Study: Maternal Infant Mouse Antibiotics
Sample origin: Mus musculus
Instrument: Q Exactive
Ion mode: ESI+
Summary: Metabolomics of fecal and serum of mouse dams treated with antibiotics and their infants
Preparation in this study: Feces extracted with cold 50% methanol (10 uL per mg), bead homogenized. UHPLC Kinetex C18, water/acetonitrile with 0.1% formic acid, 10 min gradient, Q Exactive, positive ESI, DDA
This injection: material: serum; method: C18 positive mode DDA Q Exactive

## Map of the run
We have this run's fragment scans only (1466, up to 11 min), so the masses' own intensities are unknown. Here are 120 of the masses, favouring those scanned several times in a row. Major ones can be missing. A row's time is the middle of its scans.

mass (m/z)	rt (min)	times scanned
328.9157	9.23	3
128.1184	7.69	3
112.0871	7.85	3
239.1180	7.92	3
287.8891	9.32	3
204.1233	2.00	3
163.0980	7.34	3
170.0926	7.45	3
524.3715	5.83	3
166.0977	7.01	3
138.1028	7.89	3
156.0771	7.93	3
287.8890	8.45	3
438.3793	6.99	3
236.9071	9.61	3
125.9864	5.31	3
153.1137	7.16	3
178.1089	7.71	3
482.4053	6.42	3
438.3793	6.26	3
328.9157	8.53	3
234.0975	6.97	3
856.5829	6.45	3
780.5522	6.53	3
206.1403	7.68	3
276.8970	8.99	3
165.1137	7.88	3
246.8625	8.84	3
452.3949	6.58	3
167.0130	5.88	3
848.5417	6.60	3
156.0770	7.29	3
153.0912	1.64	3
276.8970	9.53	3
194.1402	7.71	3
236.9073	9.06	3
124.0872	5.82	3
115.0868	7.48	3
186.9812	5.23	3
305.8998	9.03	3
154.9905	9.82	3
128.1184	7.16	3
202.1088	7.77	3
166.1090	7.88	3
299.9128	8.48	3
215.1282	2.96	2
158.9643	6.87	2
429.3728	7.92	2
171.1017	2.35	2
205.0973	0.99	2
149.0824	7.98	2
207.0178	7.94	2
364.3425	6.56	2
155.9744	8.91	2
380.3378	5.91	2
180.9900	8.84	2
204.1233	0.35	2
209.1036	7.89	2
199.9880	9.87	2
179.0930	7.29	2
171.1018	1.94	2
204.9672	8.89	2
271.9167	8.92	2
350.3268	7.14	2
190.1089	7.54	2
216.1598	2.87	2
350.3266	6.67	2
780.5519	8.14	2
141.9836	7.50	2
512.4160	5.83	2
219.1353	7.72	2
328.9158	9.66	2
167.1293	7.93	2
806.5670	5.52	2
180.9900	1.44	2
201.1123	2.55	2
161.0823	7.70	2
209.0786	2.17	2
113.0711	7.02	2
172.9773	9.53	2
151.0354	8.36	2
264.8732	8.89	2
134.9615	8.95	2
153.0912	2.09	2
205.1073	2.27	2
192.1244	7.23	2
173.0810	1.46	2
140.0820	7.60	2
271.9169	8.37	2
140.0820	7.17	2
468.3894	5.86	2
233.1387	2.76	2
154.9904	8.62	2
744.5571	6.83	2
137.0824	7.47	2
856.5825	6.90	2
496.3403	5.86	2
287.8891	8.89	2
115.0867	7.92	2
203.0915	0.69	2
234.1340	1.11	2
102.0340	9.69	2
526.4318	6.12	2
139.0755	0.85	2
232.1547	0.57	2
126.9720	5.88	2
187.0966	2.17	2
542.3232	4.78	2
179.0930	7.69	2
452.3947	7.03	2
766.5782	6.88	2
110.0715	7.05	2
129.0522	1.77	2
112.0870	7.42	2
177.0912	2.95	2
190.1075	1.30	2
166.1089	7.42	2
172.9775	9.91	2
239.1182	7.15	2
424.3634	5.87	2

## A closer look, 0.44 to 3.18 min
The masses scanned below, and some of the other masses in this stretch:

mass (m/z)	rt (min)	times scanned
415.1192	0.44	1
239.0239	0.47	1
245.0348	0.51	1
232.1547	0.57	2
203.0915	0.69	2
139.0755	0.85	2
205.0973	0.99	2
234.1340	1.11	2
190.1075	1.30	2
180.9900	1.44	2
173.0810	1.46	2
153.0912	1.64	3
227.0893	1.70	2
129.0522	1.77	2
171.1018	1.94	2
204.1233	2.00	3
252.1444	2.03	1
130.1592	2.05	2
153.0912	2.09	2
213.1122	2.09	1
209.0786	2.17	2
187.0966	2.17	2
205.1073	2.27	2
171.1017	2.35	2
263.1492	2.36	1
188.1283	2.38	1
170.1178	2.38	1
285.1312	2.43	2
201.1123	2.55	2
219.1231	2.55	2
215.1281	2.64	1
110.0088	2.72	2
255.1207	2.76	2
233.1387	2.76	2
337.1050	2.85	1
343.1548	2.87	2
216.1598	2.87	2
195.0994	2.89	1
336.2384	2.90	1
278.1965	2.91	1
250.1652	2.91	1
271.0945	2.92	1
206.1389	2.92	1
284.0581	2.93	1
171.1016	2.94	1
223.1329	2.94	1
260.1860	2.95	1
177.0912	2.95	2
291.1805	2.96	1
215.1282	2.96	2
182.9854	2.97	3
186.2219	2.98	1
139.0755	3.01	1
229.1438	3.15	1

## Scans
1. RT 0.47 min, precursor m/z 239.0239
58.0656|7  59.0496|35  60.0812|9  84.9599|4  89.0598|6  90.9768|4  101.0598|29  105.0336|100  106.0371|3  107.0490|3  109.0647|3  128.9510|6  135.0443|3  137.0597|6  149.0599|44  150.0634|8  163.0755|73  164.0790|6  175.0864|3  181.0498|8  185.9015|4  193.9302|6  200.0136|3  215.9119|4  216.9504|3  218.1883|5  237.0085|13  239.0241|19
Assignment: By mass alone: 101.0598 C5H9O2+, 89.0598 C4H9O2+, 59.0496 C3H7O+. Formula: undetermined. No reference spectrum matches.

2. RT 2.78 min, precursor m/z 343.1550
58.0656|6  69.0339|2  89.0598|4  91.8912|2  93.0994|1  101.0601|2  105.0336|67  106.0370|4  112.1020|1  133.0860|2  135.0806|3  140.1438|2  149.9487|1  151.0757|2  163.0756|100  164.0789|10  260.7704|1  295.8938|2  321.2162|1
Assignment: Tentatively Di(propylene glycol) dibenzoate, CC(COCC(C)OC(=O)c1ccccc1)OC(=O)c1ccccc1 (C20H22O5, [M+H]+). Estimated probability 0.60. Class: Benzene and substituted derivatives.
Structure candidates for C20H22O5 [M+H]+, most likely first: Di(propylene glycol) dibenzoate, CC(COCC(C)OC(=O)c1ccccc1)OC(=O)c1ccccc1: 60%; 2-(2-benzoyloxypropoxy)propyl benzoate, CC(COC(=O)c1ccccc1)OCC(C)OC(=O)c1ccccc1: 11%; 3-(3-benzoyloxypropoxy)propyl benzoate, O=C(OCCCOCCCOC(=O)c1ccccc1)c1ccccc1: 10%; 2-(1-benzoyloxypropan-2-yloxy)propyl benzoate, CC(COC(=O)c1ccccc1)OC(C)COC(=O)c1ccccc1: 9%; none of these: 10%

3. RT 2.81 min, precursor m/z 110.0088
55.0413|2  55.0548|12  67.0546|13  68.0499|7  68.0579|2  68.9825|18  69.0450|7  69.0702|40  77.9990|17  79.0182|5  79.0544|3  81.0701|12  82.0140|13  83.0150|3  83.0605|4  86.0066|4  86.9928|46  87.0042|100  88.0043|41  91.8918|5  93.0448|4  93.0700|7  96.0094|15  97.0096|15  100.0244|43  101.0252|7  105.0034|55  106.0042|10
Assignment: Likely magnesium adduct ion: MgC3H4NO2+. A better scan would help confirm this. Estimated probability 0.94.

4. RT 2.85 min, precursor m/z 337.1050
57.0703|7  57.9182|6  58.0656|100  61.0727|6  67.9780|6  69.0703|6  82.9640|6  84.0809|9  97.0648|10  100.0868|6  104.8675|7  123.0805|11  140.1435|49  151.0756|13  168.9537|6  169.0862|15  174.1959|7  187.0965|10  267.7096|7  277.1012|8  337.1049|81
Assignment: Best ion formula, uncertain: C18H18NaO5+. A better scan would help confirm this. Much of the strong signal is not assigned to this ion.

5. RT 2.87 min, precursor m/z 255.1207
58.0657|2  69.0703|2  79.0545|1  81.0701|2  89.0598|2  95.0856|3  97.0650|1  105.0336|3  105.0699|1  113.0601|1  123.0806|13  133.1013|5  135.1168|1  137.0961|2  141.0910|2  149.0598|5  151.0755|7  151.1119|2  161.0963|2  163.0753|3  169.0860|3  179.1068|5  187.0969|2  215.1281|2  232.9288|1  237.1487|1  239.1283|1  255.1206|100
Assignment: [M+Na]+ of C11H20O5; a weak lead is 8-(3-hydroxypropoxy)-8-oxooctanoic acid, O=C(O)CCCCCCC(=O)OCCCO or something close to it. This ion alone may not settle the call. Estimated probability 0.52.

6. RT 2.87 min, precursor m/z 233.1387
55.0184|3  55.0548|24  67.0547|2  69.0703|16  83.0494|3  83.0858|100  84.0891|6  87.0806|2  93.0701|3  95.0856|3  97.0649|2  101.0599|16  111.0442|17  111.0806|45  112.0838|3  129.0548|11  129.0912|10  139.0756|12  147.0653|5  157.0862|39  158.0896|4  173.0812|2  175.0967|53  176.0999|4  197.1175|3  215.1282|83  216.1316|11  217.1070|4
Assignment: Comes out with scan 5, and together they fit one molecule, C11H20O5, as [M+Na]+ there and [M+H]+ here. Losses from the precursor: H2O to 215.1282. [M+H]+ of C11H20O5; a weak lead is 8-(3-hydroxypropoxy)-8-oxooctanoic acid, O=C(O)CCCCCCC(=O)OCCCO or something close to it. Estimated probability 0.52.
Structure candidates for C11H20O5 [M+H]+, most likely first: 8-(3-hydroxypropoxy)-8-oxooctanoic acid, O=C(O)CCCCCCC(=O)OCCCO: 38%; CC(O)COC(=O)CCCCCCC(=O)O (in silico): 4%; none of these: 58%

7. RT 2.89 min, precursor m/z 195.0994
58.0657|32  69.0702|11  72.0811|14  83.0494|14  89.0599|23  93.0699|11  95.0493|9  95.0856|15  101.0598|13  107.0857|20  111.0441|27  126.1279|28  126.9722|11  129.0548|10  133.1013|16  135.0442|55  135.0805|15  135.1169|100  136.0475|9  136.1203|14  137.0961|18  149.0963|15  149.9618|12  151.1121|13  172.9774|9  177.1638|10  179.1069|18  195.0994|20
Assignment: Best ion formula, uncertain: C9H16NaO3+.

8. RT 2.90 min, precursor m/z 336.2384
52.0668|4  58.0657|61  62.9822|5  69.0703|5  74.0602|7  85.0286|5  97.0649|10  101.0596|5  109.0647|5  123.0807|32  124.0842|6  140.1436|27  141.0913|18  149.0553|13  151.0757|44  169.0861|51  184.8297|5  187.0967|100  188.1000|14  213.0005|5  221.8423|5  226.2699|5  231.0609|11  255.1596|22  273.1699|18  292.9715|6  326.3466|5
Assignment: Best ion formula, uncertain: C16H34NO6+. Estimated probability 0.86.

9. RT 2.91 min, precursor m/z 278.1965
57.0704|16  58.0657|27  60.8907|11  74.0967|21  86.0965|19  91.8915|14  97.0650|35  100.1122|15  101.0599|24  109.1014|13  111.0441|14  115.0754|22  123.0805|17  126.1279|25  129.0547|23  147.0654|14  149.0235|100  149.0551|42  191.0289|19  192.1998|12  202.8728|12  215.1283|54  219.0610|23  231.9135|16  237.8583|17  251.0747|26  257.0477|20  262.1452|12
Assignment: Best ion formula, uncertain: C13H28NO5+. Estimated probability 0.59.

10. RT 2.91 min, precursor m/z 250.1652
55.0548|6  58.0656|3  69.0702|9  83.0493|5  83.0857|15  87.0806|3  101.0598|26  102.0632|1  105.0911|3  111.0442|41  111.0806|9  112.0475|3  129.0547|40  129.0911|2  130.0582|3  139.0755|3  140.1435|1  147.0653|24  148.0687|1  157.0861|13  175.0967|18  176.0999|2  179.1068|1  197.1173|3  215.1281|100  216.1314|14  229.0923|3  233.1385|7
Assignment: Composition C11H24NO5+; not identified further. Estimated probability 1.00. Class: Hydroxy acids and derivatives.

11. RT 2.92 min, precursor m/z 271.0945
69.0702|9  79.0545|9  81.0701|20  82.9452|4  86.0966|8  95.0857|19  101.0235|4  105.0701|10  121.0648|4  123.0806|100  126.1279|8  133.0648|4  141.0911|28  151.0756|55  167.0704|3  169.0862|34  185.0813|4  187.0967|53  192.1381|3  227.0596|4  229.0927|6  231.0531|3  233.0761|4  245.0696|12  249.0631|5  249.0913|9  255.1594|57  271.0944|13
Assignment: [M+K]+ of C11H20O5; a weak lead is 8-(3-hydroxypropoxy)-8-oxooctanoic acid, O=C(O)CCCCCCC(=O)OCCCO or something close to it. This ion alone may not settle the call. Estimated probability 0.50.

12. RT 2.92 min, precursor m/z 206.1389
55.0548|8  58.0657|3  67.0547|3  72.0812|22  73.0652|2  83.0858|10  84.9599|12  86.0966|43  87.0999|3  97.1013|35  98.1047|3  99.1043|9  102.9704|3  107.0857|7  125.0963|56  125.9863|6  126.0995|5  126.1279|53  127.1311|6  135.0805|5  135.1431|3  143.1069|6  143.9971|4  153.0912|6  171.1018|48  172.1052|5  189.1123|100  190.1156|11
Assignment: Composition C9H20NO4+; not identified further. Estimated probability 1.00.

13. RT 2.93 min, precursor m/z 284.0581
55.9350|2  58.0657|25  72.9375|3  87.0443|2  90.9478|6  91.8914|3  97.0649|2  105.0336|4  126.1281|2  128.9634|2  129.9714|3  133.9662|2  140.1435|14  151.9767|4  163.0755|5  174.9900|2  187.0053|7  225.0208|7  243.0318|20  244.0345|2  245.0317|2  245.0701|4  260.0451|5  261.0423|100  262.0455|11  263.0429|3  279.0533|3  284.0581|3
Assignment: By mass alone: 58.0657 C3H8N+. Formula: undetermined. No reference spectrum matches.

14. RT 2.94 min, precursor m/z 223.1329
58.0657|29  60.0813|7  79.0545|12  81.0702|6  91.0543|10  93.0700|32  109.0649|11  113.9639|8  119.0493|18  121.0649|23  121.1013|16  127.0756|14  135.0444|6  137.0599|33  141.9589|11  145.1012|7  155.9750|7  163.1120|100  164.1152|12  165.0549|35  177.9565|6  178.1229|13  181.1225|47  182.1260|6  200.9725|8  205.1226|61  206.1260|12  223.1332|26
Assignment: Composition C13H19O3+; not identified further. Estimated probability 1.00.

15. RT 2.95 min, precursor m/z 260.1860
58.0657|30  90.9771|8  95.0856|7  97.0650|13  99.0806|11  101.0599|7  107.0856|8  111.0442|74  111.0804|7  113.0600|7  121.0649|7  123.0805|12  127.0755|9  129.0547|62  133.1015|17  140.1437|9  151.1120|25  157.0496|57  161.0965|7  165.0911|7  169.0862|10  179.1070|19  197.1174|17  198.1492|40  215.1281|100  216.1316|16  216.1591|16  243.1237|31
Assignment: Composition C13H26NO4+; not identified further. Estimated probability 0.93.

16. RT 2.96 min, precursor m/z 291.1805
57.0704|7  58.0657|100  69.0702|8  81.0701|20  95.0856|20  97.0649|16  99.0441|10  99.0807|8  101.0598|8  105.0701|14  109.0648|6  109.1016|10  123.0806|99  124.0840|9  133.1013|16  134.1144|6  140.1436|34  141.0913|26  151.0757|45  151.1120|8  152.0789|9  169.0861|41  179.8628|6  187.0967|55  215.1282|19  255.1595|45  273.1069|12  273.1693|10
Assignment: Losses from the precursor: 2 H2O to 255.1595. Likely formula C14H26O6 ([M+H]+, ion C14H27O6+). Estimated probability 0.92.

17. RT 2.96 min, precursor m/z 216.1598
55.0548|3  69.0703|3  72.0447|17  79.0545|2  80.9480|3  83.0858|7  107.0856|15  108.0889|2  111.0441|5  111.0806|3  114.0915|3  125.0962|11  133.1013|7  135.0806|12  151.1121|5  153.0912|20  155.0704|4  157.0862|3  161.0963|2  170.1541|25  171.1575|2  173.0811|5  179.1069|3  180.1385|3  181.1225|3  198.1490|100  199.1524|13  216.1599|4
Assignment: Composition C11H22NO3+; not identified further. Estimated probability 1.00. Class: Fatty Acyls.

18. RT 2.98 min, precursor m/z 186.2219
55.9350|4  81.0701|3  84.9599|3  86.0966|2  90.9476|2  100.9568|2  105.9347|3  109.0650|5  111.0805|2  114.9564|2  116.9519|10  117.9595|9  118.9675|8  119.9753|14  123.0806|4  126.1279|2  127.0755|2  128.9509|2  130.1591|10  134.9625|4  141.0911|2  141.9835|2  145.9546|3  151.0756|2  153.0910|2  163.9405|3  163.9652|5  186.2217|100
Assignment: Losses from the precursor: C4H8 to 130.1591. Best ion formula, uncertain: C12H28N+.

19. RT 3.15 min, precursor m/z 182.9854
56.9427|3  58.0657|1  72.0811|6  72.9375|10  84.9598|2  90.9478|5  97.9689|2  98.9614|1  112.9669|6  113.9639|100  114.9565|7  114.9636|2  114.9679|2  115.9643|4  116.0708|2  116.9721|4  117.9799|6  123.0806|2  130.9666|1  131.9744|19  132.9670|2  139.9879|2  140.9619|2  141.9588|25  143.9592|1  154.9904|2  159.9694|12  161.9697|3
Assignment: Likely inorganic or metal-containing ion. Estimated probability 0.80.

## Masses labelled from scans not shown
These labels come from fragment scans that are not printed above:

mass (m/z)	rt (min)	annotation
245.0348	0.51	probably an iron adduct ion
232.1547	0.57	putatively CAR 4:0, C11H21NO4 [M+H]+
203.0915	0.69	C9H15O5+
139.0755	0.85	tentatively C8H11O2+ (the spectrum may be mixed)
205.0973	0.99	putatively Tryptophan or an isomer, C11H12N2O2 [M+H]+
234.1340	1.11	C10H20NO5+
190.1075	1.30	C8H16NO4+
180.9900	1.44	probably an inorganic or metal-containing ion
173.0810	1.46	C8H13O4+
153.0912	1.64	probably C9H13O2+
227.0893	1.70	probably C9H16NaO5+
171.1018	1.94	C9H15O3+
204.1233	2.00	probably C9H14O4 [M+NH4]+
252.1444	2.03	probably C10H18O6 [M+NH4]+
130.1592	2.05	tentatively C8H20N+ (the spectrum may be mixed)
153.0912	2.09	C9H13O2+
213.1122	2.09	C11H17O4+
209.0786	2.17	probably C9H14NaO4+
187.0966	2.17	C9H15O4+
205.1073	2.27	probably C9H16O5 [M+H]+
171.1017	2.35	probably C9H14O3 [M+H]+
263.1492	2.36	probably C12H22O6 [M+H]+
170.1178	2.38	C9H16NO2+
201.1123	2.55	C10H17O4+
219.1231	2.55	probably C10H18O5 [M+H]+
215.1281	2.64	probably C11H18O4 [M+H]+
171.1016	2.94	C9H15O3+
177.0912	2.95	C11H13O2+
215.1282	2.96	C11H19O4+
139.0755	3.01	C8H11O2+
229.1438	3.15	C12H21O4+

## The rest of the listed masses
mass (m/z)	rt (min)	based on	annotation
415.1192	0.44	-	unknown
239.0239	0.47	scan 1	unknown
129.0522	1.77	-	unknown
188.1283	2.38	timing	probably [M+NH4]+ of the molecule that gives 171.1017 (C9H14O3)
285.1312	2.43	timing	probably [M+Na]+ of the molecule that gives 263.1492 (C12H22O6)
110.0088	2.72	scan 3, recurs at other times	probably a magnesium adduct ion (perhaps background, or a peak's tail)
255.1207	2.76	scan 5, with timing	probably [M+Na]+ of the molecule that gives 233.1387 (tentatively 8-(3-hydroxypropoxy)-8-oxooctanoic acid or an isomer)
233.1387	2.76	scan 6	tentatively 8-(3-hydroxypropoxy)-8-oxooctanoic acid or an isomer, C11H20O5 [M+H]+
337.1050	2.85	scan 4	tentatively C18H18NaO5+ (the spectrum may be mixed)
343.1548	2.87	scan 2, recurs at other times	tentatively Di(propylene glycol) dibenzoate, C20H22O5 [M+H]+, usually a lab contaminant (perhaps background, or a peak's tail)
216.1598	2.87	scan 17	C11H22NO3+
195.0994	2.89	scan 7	tentatively C9H16NaO3+
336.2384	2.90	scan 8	tentatively C16H34NO6+
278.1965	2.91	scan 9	tentatively C13H28NO5+
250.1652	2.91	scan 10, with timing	probably [M+NH4]+ of the molecule that gives 271.0945 (tentatively 8-(3-hydroxypropoxy)-8-oxooctanoic acid or an isomer)
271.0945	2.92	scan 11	tentatively 8-(3-hydroxypropoxy)-8-oxooctanoic acid or an isomer, C11H20O5 [M+K]+
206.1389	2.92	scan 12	C9H20NO4+
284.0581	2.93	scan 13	unknown
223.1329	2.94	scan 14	C13H19O3+
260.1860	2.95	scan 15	C13H26NO4+
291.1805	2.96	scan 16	probably C14H26O6 [M+H]+
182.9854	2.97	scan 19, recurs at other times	probably an inorganic or metal-containing ion (perhaps background, or a peak's tail)
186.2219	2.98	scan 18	tentatively C12H28N+

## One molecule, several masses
- At 2.35 min, 2 masses probably come from one molecule, C9H14O3: 171.1017 [M+H]+ and 188.1283 [M+NH4]+.
- At 2.36 min, 2 masses probably come from one molecule, C12H22O6: 263.1492 [M+H]+ and 285.1312 [M+Na]+.
- At 2.76 min, 2 masses probably come from one molecule, tentatively 8-(3-hydroxypropoxy)-8-oxooctanoic acid or an isomer (C11H20O5): 233.1387 [M+H]+ and 255.1207 [M+Na]+.
- At 2.92 min, 2 masses probably come from one molecule, tentatively 8-(3-hydroxypropoxy)-8-oxooctanoic acid or an isomer (C11H20O5): 271.0945 [M+K]+ and 250.1652 [M+NH4]+.